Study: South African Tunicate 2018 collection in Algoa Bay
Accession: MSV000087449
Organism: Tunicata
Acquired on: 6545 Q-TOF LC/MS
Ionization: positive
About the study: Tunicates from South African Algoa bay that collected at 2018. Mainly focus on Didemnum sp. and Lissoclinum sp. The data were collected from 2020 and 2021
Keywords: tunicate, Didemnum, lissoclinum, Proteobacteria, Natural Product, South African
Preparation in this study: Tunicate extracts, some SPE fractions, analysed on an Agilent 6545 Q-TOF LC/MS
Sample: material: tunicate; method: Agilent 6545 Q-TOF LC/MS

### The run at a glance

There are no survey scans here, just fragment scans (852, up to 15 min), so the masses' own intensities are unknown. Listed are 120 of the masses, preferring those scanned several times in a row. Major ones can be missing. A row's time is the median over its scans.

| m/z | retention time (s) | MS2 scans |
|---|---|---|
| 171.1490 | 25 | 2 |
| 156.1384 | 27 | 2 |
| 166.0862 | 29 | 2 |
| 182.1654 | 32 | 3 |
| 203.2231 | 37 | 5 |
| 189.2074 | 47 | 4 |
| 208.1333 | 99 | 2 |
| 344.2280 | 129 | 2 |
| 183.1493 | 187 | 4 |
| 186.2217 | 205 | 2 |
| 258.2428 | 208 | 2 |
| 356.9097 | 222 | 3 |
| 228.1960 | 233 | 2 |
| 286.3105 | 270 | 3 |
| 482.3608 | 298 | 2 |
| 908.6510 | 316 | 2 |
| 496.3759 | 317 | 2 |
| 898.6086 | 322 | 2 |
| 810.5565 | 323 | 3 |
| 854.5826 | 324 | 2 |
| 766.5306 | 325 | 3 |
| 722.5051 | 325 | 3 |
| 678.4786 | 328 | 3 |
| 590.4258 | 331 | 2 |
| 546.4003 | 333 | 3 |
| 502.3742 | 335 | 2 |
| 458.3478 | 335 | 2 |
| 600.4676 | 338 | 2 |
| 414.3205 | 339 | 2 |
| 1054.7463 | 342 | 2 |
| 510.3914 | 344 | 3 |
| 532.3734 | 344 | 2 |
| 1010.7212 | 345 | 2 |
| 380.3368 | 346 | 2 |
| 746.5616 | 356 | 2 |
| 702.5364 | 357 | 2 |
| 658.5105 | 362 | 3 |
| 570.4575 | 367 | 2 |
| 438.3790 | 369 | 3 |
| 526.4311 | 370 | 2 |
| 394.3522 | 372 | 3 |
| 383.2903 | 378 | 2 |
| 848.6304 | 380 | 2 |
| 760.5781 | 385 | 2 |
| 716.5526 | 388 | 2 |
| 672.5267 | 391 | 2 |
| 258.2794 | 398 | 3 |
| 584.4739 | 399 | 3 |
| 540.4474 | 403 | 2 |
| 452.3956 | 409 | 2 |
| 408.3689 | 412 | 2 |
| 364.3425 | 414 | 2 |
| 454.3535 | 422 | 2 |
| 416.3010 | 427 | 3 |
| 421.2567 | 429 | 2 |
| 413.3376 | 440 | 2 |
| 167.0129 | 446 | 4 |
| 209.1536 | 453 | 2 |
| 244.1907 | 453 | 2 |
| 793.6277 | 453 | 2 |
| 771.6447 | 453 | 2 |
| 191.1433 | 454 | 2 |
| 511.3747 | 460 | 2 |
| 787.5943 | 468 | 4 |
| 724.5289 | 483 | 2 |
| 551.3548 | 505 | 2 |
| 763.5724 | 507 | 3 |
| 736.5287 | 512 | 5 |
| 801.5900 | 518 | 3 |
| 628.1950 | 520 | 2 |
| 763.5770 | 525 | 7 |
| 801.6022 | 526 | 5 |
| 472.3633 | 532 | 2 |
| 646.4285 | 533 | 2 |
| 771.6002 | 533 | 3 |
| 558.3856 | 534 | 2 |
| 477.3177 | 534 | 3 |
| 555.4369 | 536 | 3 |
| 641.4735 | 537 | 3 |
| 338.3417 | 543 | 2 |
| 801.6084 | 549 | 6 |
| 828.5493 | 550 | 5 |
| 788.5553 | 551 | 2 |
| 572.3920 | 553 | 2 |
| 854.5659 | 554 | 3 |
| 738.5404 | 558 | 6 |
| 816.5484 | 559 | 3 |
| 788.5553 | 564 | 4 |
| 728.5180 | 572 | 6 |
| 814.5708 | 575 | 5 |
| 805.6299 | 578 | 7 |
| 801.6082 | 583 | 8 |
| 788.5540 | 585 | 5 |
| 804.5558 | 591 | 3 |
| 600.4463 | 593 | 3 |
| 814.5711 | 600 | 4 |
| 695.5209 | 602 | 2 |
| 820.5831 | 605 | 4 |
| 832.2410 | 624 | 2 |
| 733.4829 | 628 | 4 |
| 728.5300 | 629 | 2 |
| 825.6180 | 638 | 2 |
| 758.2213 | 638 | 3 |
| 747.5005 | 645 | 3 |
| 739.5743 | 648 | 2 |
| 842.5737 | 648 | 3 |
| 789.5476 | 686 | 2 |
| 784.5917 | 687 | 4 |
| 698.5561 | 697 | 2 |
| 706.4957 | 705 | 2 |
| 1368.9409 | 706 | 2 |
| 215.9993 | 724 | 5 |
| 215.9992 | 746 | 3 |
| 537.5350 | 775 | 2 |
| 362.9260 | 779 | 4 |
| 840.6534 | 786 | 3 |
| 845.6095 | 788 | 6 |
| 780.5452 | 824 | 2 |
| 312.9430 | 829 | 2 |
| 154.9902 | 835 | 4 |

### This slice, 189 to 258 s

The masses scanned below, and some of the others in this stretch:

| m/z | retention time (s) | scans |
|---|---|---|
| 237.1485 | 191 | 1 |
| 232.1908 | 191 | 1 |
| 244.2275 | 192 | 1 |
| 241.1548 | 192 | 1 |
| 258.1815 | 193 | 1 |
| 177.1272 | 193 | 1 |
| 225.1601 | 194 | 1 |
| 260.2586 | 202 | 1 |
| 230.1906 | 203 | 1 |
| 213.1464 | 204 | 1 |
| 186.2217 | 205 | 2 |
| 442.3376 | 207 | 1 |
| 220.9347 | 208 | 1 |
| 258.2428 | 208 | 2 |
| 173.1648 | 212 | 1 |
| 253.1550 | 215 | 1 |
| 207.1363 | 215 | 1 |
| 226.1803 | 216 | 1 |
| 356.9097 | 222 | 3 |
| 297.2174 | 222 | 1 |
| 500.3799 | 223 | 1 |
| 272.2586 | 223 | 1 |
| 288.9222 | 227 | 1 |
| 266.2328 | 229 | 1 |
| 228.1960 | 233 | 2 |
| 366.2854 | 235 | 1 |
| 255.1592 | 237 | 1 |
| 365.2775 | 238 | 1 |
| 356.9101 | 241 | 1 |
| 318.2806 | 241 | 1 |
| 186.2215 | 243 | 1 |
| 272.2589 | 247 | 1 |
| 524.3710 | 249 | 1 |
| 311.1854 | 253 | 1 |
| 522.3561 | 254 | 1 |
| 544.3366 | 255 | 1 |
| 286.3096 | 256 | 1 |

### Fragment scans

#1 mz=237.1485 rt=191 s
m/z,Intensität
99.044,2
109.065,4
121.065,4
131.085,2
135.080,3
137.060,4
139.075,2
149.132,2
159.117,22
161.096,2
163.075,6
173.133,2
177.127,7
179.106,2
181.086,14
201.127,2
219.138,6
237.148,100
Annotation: The ion is C14H21O3+. (p = 1.00).
Peak assignments:
237.148 = C14H21O3+ precursor
219.138 = C14H19O2+
201.127 = C14H17O+
181.086 = C10H13O3+
179.106 = C11H15O2+
177.127 = C12H17O+
173.133 = C13H17+
163.075 = C10H11O2+
161.096 = C11H13O+
159.117 = C12H15+
149.132 = C11H17+
139.075 = C8H11O2+
137.060 = C8H9O2+
135.080 = C9H11O+
131.085 = C10H11+
121.065 = C8H9O+
109.065 = C7H9O+
99.044 = C5H7O2+

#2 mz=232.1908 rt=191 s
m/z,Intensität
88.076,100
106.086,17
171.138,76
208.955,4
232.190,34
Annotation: Likely formula C12H25NO3 ([M+H]+, ion C12H26NO3+). (p = 1.00). Likely class: Fatty Acyls.
Peak assignments:
232.190 = C12H26NO3+ precursor
171.138 = C10H19O2+
106.086 = C4H12NO2+
88.076 = C4H10NO+
Chance of each structure for C12H25NO3 [M+H]+:
N,N-bis(2-hydroxyethyl)octanamide, CCCCCCCC(=O)N(CCO)CCO, p=41%
2-(2-hydroxyethylamino)ethyl octanoate, CCCCCCCC(=O)OCCNCCO, p=20%
none of these, p=39%

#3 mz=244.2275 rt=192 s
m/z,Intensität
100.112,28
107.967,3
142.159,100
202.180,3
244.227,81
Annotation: Likely formula C14H29NO2 ([M+H]+, ion C14H30NO2+). (p = 0.82).
Peak assignments:
244.227 = C14H30NO2+ precursor
142.159 = C9H20N+
100.112 = C6H14N+

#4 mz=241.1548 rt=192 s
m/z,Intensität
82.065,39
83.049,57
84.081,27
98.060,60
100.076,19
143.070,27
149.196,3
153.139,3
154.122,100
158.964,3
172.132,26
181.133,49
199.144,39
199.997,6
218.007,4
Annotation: Ion formula probably C12H21N2O3+. (p = 0.51).
Peak assignments:
199.144 = C10H19N2O2+
181.133 = C10H17N2O+
172.132 = C9H18NO2+
154.122 = C9H16NO+
143.070 = C7H11O3+
100.076 = C5H10NO+
98.060 = C5H8NO+
84.081 = C5H10N+
83.049 = C5H7O+
82.065 = C5H8N+

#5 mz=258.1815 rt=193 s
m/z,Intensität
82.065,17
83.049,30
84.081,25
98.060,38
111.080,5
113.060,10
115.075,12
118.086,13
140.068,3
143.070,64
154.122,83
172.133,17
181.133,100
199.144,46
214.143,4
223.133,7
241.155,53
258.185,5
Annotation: Likely formula C12H20N2O3 ([M+NH4]+, ion C12H24N3O3+). (p = 0.93).
Peak assignments:
241.155 = C12H21N2O3+
214.143 = C11H20NO3+
199.144 = C10H19N2O2+
181.133 = C10H17N2O+
172.133 = C9H18NO2+
154.122 = C9H16NO+
143.070 = C7H11O3+
118.086 = C5H12NO2+
115.075 = C6H11O2+
113.060 = C6H9O2+
111.080 = C7H11O+
98.060 = C5H8NO+
84.081 = C5H10N+
83.049 = C5H7O+
82.065 = C5H8N+

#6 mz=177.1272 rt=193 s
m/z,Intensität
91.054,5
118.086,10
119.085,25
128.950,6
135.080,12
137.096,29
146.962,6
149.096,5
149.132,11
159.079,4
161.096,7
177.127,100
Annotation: The ion is C12H17O+. (p = 1.00).
Peak assignments:
177.127 = C12H17O+ precursor
161.096 = C11H13O+
149.132 = C11H17+
149.096 = C10H13O+
137.096 = C9H13O+
135.080 = C9H11O+
119.085 = C9H11+
91.054 = C7H7+

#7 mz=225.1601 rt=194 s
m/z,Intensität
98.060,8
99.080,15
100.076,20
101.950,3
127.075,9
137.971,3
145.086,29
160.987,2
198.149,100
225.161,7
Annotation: Mass differences fit HCN to 198.149. Ranked ion formulas (unconfirmed): C12H21N2O2+, score 0.60. If C12H21N2O2+: peaks explained: 198.149 C11H20NO2+, 127.075 C7H11O2+, 100.076 C5H10NO+, 99.080 C6H11O+, 98.060 C5H8NO+.

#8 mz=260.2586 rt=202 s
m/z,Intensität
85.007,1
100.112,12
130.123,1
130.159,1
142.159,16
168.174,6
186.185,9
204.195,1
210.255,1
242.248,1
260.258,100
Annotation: Likely formula C15H33NO2 ([M+H]+, ion C15H34NO2+). (p = 0.99).
Peak assignments:
260.258 = C15H34NO2+ precursor
242.248 = C15H32NO+
204.195 = C11H26NO2+
186.185 = C11H24NO+
142.159 = C9H20N+
130.159 = C8H20N+
130.123 = C7H16NO+
100.112 = C6H14N+
Chance of each structure for C15H33NO2 [M+H]+:
1-butoxy-3-(dibutylamino)propan-2-ol, CCCCOCC(O)CN(CCCC)CCCC, p=45%
none of these, p=55%

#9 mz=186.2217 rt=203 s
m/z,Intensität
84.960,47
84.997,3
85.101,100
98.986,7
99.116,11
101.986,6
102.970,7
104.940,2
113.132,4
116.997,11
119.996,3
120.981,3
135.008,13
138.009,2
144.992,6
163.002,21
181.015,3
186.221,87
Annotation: The ion is C12H28N+. (p = 0.99). Likely class: Organonitrogen compounds.
Peak assignments:
186.221 = C12H28N+ precursor
113.132 = C8H17+
99.116 = C7H15+
85.101 = C6H13+

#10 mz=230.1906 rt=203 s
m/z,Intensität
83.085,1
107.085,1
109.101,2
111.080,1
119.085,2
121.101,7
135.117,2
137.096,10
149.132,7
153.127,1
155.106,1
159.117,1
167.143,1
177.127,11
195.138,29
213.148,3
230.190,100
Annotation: Low-mass fragments fit 149.132 C11H17+, 135.117 C10H15+, 121.101 C9H13+, 119.085 C9H11+, 109.101 C8H13+.

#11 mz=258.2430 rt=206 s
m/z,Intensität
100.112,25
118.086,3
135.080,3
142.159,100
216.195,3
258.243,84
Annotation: Likely formula C15H31NO2 ([M+H]+, ion C15H32NO2+). (p = 0.93).
Peak assignments:
258.243 = C15H32NO2+ precursor
142.159 = C9H20N+
100.112 = C6H14N+

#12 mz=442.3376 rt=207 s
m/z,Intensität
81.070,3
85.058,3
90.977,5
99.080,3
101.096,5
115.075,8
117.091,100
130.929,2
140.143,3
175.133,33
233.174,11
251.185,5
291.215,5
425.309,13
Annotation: Likely PPG (7), CC(O)COC(C)COC(C)COC(C)COC(C)COC(C)COC(C)CO (C21H44O8, [M+NH4]+). (p = 0.76). Likely class: Organooxygen compounds.
Peak assignments:
425.309 = C21H45O8+
251.185 = C12H27O5+
233.174 = C12H25O4+
175.133 = C9H19O3+
117.091 = C6H13O2+
115.075 = C6H11O2+
101.096 = C6H13O+
Chance of each structure for C21H44O8 [M+NH4]+:
PPG (7), CC(O)COC(C)COC(C)COC(C)COC(C)COC(C)COC(C)CO, p=76%
CC(O)COCC(C)OCC(C)OCC(C)OCC(C)OCC(C)OCC(C)O, p=4%
none of these, p=20%

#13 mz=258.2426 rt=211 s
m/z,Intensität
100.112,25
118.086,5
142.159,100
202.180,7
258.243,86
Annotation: Likely formula C15H31NO2 ([M+H]+, ion C15H32NO2+). (p = 0.90). Likely class: Carboxylic acids and derivatives.
Peak assignments:
258.243 = C15H32NO2+ precursor
202.180 = C11H24NO2+
142.159 = C9H20N+
118.086 = C5H12NO2+
100.112 = C6H14N+

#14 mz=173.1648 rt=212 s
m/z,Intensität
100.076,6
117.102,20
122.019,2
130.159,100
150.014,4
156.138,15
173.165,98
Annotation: Likely formula C9H20N2O ([M+H]+, ion C9H21N2O+). (p = 0.99). Likely class: Organic carbonic acids and derivatives.
Peak assignments:
173.165 = C9H21N2O+ precursor
156.138 = C9H18NO+
130.159 = C8H20N+
117.102 = C5H13N2O+
100.076 = C5H10NO+
Chance of each structure for C9H20N2O [M+H]+:
1,1-dibutylurea, CCCCN(CCCC)C(N)=O, p=46%
none of these, p=54%

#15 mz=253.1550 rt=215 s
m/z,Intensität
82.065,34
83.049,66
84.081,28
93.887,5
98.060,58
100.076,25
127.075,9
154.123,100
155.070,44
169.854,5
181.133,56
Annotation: Level 4: C13H20N2O3 | [M+H]+.
Peak assignments:
181.133 = C10H17N2O+
155.070 = C8H11O3+
154.123 = C9H16NO+
127.075 = C7H11O2+
100.076 = C5H10NO+
98.060 = C5H8NO+
84.081 = C5H10N+
83.049 = C5H7O+
82.065 = C5H8N+

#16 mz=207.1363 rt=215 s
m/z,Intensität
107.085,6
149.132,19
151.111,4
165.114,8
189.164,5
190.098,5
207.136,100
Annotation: Low-mass fragments fit 149.132 C11H17+, 107.085 C8H11+.

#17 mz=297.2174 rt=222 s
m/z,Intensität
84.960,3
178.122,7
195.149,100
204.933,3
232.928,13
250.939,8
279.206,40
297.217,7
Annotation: Likely formula C16H28N2O3 ([M+H]+, ion C16H29N2O3+). (p = 0.76).
Peak assignments:
297.217 = C16H29N2O3+ precursor
279.206 = C16H27N2O2+
195.149 = C11H19N2O+
178.122 = C11H16NO+

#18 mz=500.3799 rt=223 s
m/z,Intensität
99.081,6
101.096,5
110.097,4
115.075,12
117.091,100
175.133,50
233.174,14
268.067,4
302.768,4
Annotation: Likely PPG (8), CC(O)COC(C)COC(C)COC(C)COC(C)COC(C)COC(C)COC(C)CO (C24H50O9, [M+NH4]+). (p = 0.76). Likely class: Organooxygen compounds.
Peak assignments:
233.174 = C12H25O4+
175.133 = C9H19O3+
117.091 = C6H13O2+
115.075 = C6H11O2+
101.096 = C6H13O+
99.081 = C6H11O+
Chance of each structure for C24H50O9 [M+NH4]+:
PPG (8), CC(O)COC(C)COC(C)COC(C)COC(C)COC(C)COC(C)COC(C)CO, p=76%
OCCCOCCCOCCCOCCCOCCCOCCCOCCCOCCCO, p=5%
CC(O)COC(C)COC(C)COC(C)COCC(C)OCC(C)OCC(C)OCC(C)O, p=4%
none of these, p=15%

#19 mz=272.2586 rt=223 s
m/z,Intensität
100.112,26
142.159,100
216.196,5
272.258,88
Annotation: Likely formula C16H33NO2 ([M+H]+, ion C16H34NO2+). (p = 0.88).
Peak assignments:
272.258 = C16H34NO2+ precursor
216.196 = C12H26NO2+
142.159 = C9H20N+
100.112 = C6H14N+
Chance of each structure for C16H34NO2 [M]+:
tributyl-(2-ethoxy-2-oxoethyl)azanium, CCCC[N+](CCCC)(CCCC)CC(=O)OCC, p=13%
none of these, p=87%

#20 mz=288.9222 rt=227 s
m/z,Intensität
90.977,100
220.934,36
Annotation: Likely inorganic or metal-containing ion. (p = 0.80)

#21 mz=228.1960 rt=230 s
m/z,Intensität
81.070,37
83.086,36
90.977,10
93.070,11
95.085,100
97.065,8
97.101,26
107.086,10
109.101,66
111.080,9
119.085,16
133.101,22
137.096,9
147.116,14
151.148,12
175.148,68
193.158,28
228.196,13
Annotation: The ion is C13H26NO2+. (p = 1.00). Likely class: Fatty Acyls.
Peak assignments:
228.196 = C13H26NO2+ precursor
193.158 = C13H21O+
175.148 = C13H19+
151.148 = C11H19+
147.116 = C11H15+
133.101 = C10H13+
119.085 = C9H11+
111.080 = C7H11O+
109.101 = C8H13+
107.086 = C8H11+
97.101 = C7H13+
97.065 = C6H9O+
95.085 = C7H11+
93.070 = C7H9+
83.086 = C6H11+
81.070 = C6H9+

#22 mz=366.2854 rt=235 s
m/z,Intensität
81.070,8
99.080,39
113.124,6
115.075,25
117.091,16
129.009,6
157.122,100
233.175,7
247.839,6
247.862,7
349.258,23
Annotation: Likely formula C18H36O6 ([M+NH4]+, ion C18H40NO6+). (p = 0.93).
Peak assignments:
349.258 = C18H37O6+
233.175 = C12H25O4+
157.122 = C9H17O2+
117.091 = C6H13O2+
115.075 = C6H11O2+
99.080 = C6H11O+
81.070 = C6H9+
Chance of each structure for C18H36O6 [M+NH4]+:
C=CCOCC(C)OCC(C)OCC(C)OCC(C)OCC(C)O, p=17%
CC1COC(C)COC(C)COC(C)COC(C)COC(C)CO1, p=11%
1,5,9,13,17,21-hexaoxacyclotetracosane, C1COCCCOCCCOCCCOCCCOCCCOC1, p=7%
C=CCOC(C)COC(C)COC(C)COC(C)COC(C)CO, p=4%
none of these, p=61%

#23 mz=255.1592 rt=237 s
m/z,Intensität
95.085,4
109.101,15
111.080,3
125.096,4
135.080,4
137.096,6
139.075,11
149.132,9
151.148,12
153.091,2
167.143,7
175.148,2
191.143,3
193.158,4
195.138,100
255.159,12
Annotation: The ion is C14H23O4+. (p = 0.99).
Peak assignments:
255.159 = C14H23O4+ precursor
195.138 = C12H19O2+
193.158 = C13H21O+
167.143 = C11H19O+
151.148 = C11H19+
149.132 = C11H17+
139.075 = C8H11O2+
137.096 = C9H13O+
109.101 = C8H13+
95.085 = C7H11+

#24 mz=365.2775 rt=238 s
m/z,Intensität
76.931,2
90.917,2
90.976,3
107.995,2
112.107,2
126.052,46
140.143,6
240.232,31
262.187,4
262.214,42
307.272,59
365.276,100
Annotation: [M+Na]+ of C19H38N2O3: Lauramidopropyl betaine, CCCCCCCCCCCC(=O)NCCC[N+](C)(C)CC(=O)[O-], or an isomer much like it. (p = 0.94). Likely class: Carboxylic acids and derivatives.
Peak assignments:
365.276 = C19H38N2NaO3+ precursor
307.272 = C17H36N2NaO+
262.214 = C15H29NNaO+
240.232 = C15H30NO+
140.143 = C9H18N+
126.052 = C4H9NNaO2+

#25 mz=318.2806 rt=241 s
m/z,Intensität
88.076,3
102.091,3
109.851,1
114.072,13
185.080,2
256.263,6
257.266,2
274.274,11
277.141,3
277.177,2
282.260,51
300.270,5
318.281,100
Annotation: Mass differences fit H2O to 300.270, 2 H2O to 282.260. Low-mass fragments fit 102.091 C5H12NO+, 88.076 C4H10NO+. Ranked ion formulas (unconfirmed): C18H37FNO2+, score 0.24.

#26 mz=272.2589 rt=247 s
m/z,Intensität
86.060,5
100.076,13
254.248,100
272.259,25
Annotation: Likely formula C16H33NO2 ([M+H]+, ion C16H34NO2+). (p = 0.81).
Peak assignments:
272.259 = C16H34NO2+ precursor
254.248 = C16H32NO+
100.076 = C5H10NO+
86.060 = C4H8NO+
Chance of each structure for C16H33NO2 [M+H]+:
CCCCCCCCCCCCN1CCOC(O)C1 (in silico), p=11%
none of these, p=89%

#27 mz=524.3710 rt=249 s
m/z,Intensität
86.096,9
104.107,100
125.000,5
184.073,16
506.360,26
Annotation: The ion is C26H55NO7P+. (p = 1.00). Likely class: Glycerophospholipids.
Peak assignments:
506.360 = C26H53NO6P+
184.073 = C5H15NO4P+
125.000 = C2H6O4P+
104.107 = C5H14NO+
86.096 = C5H12N+

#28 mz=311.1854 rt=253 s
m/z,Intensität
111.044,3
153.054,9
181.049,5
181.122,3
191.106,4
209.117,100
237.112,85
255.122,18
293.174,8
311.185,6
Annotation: Likely formula C17H26O5 ([M+H]+, ion C17H27O5+). (p = 0.83).
Peak assignments:
311.185 = C17H27O5+ precursor
293.174 = C17H25O4+
255.122 = C13H19O5+
237.112 = C13H17O4+
209.117 = C12H17O3+
191.106 = C12H15O2+
181.049 = C9H9O4+
153.054 = C8H9O3+

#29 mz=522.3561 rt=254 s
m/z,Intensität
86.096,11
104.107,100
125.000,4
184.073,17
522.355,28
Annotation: The ion is C26H53NO7P+. (p = 1.00). Likely class: Glycerophospholipids.
Peak assignments:
522.355 = C26H53NO7P+ precursor
184.073 = C5H15NO4P+
125.000 = C2H6O4P+
104.107 = C5H14NO+
86.096 = C5H12N+

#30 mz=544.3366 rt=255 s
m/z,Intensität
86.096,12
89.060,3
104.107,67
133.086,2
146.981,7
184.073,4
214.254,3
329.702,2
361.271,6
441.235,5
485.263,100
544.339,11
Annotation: Lipid LPC 18:1 (C26H52NO7P, [M+Na]+), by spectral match. (lysophosphatidylcholine).
Peak assignments:
544.339 = C26H52NNaO7P+ precursor
485.263 = C23H43NaO7P+
441.235 = C21H39NaO6P+
146.981 = C2H5NaO4P+
104.107 = C5H14NO+
86.096 = C5H12N+

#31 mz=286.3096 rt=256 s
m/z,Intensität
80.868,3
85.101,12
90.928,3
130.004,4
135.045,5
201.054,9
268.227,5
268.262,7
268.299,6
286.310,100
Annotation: Likely formula C18H39NO ([M+H]+, ion C18H40NO+).

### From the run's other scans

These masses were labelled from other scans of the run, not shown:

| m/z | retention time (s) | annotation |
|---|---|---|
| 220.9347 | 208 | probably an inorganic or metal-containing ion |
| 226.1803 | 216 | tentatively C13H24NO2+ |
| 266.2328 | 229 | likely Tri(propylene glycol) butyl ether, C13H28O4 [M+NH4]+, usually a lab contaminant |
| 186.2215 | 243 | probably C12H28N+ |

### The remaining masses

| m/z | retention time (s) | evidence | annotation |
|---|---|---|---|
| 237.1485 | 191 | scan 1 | C14H21O3+ |
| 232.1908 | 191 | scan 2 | probably C12H25NO3 [M+H]+ |
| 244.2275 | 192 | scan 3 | probably C14H29NO2 [M+H]+ |
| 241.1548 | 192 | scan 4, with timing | probably [M+H]+ of the molecule that gives 258.1815 (C12H20N2O3) |
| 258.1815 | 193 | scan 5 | probably C12H20N2O3 [M+NH4]+ |
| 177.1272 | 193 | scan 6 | C12H17O+ |
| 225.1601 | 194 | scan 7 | unknown |
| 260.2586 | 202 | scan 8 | probably C15H33NO2 [M+H]+ |
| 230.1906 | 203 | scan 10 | unknown |
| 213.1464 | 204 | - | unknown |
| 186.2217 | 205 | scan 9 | C12H28N+ |
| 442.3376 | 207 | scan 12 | likely PPG (7), C21H44O8 [M+NH4]+, usually a lab contaminant |
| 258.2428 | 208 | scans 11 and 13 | probably C15H31NO2 [M+H]+ |
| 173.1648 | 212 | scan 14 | probably C9H20N2O [M+H]+ |
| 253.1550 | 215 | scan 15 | probably C13H20N2O3 [M+H]+ |
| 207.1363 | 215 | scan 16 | unknown |
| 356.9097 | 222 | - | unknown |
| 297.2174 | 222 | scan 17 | probably C16H28N2O3 [M+H]+ |
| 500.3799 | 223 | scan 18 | likely PPG (8), C24H50O9 [M+NH4]+, usually a lab contaminant |
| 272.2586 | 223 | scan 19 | probably C16H33NO2 [M+H]+ |
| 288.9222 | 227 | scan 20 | probably an inorganic or metal-containing ion |
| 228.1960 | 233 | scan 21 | C13H26NO2+ |
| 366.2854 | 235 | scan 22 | probably C18H36O6 [M+NH4]+ |
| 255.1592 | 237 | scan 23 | C14H23O4+ |
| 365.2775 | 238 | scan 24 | Lauramidopropyl betaine or an isomer, C19H38N2O3 [M+Na]+, usually a lab contaminant |
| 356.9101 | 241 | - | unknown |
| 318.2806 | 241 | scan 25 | unknown |
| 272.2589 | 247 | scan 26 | probably C16H33NO2 [M+H]+ |
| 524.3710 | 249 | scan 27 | C26H55NO7P+ |
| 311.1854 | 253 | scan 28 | probably C17H26O5 [M+H]+ |
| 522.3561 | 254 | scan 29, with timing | probably [M+H]+ of the molecule that gives 544.3366 (putatively LPC 18:1) |
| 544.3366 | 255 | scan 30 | putatively LPC 18:1, C26H52NO7P [M+Na]+ |
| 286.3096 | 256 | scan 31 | probably C18H39NO [M+H]+ |

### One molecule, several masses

- At 193 s, 2 masses probably come from one molecule, C12H20N2O3: 258.1815 [M+NH4]+ and 241.1548 [M+H]+.
- At 255 s, 2 masses probably come from one molecule, putatively LPC 18:1 (C26H52NO7P): 544.3366 [M+Na]+ and 522.3561 [M+H]+.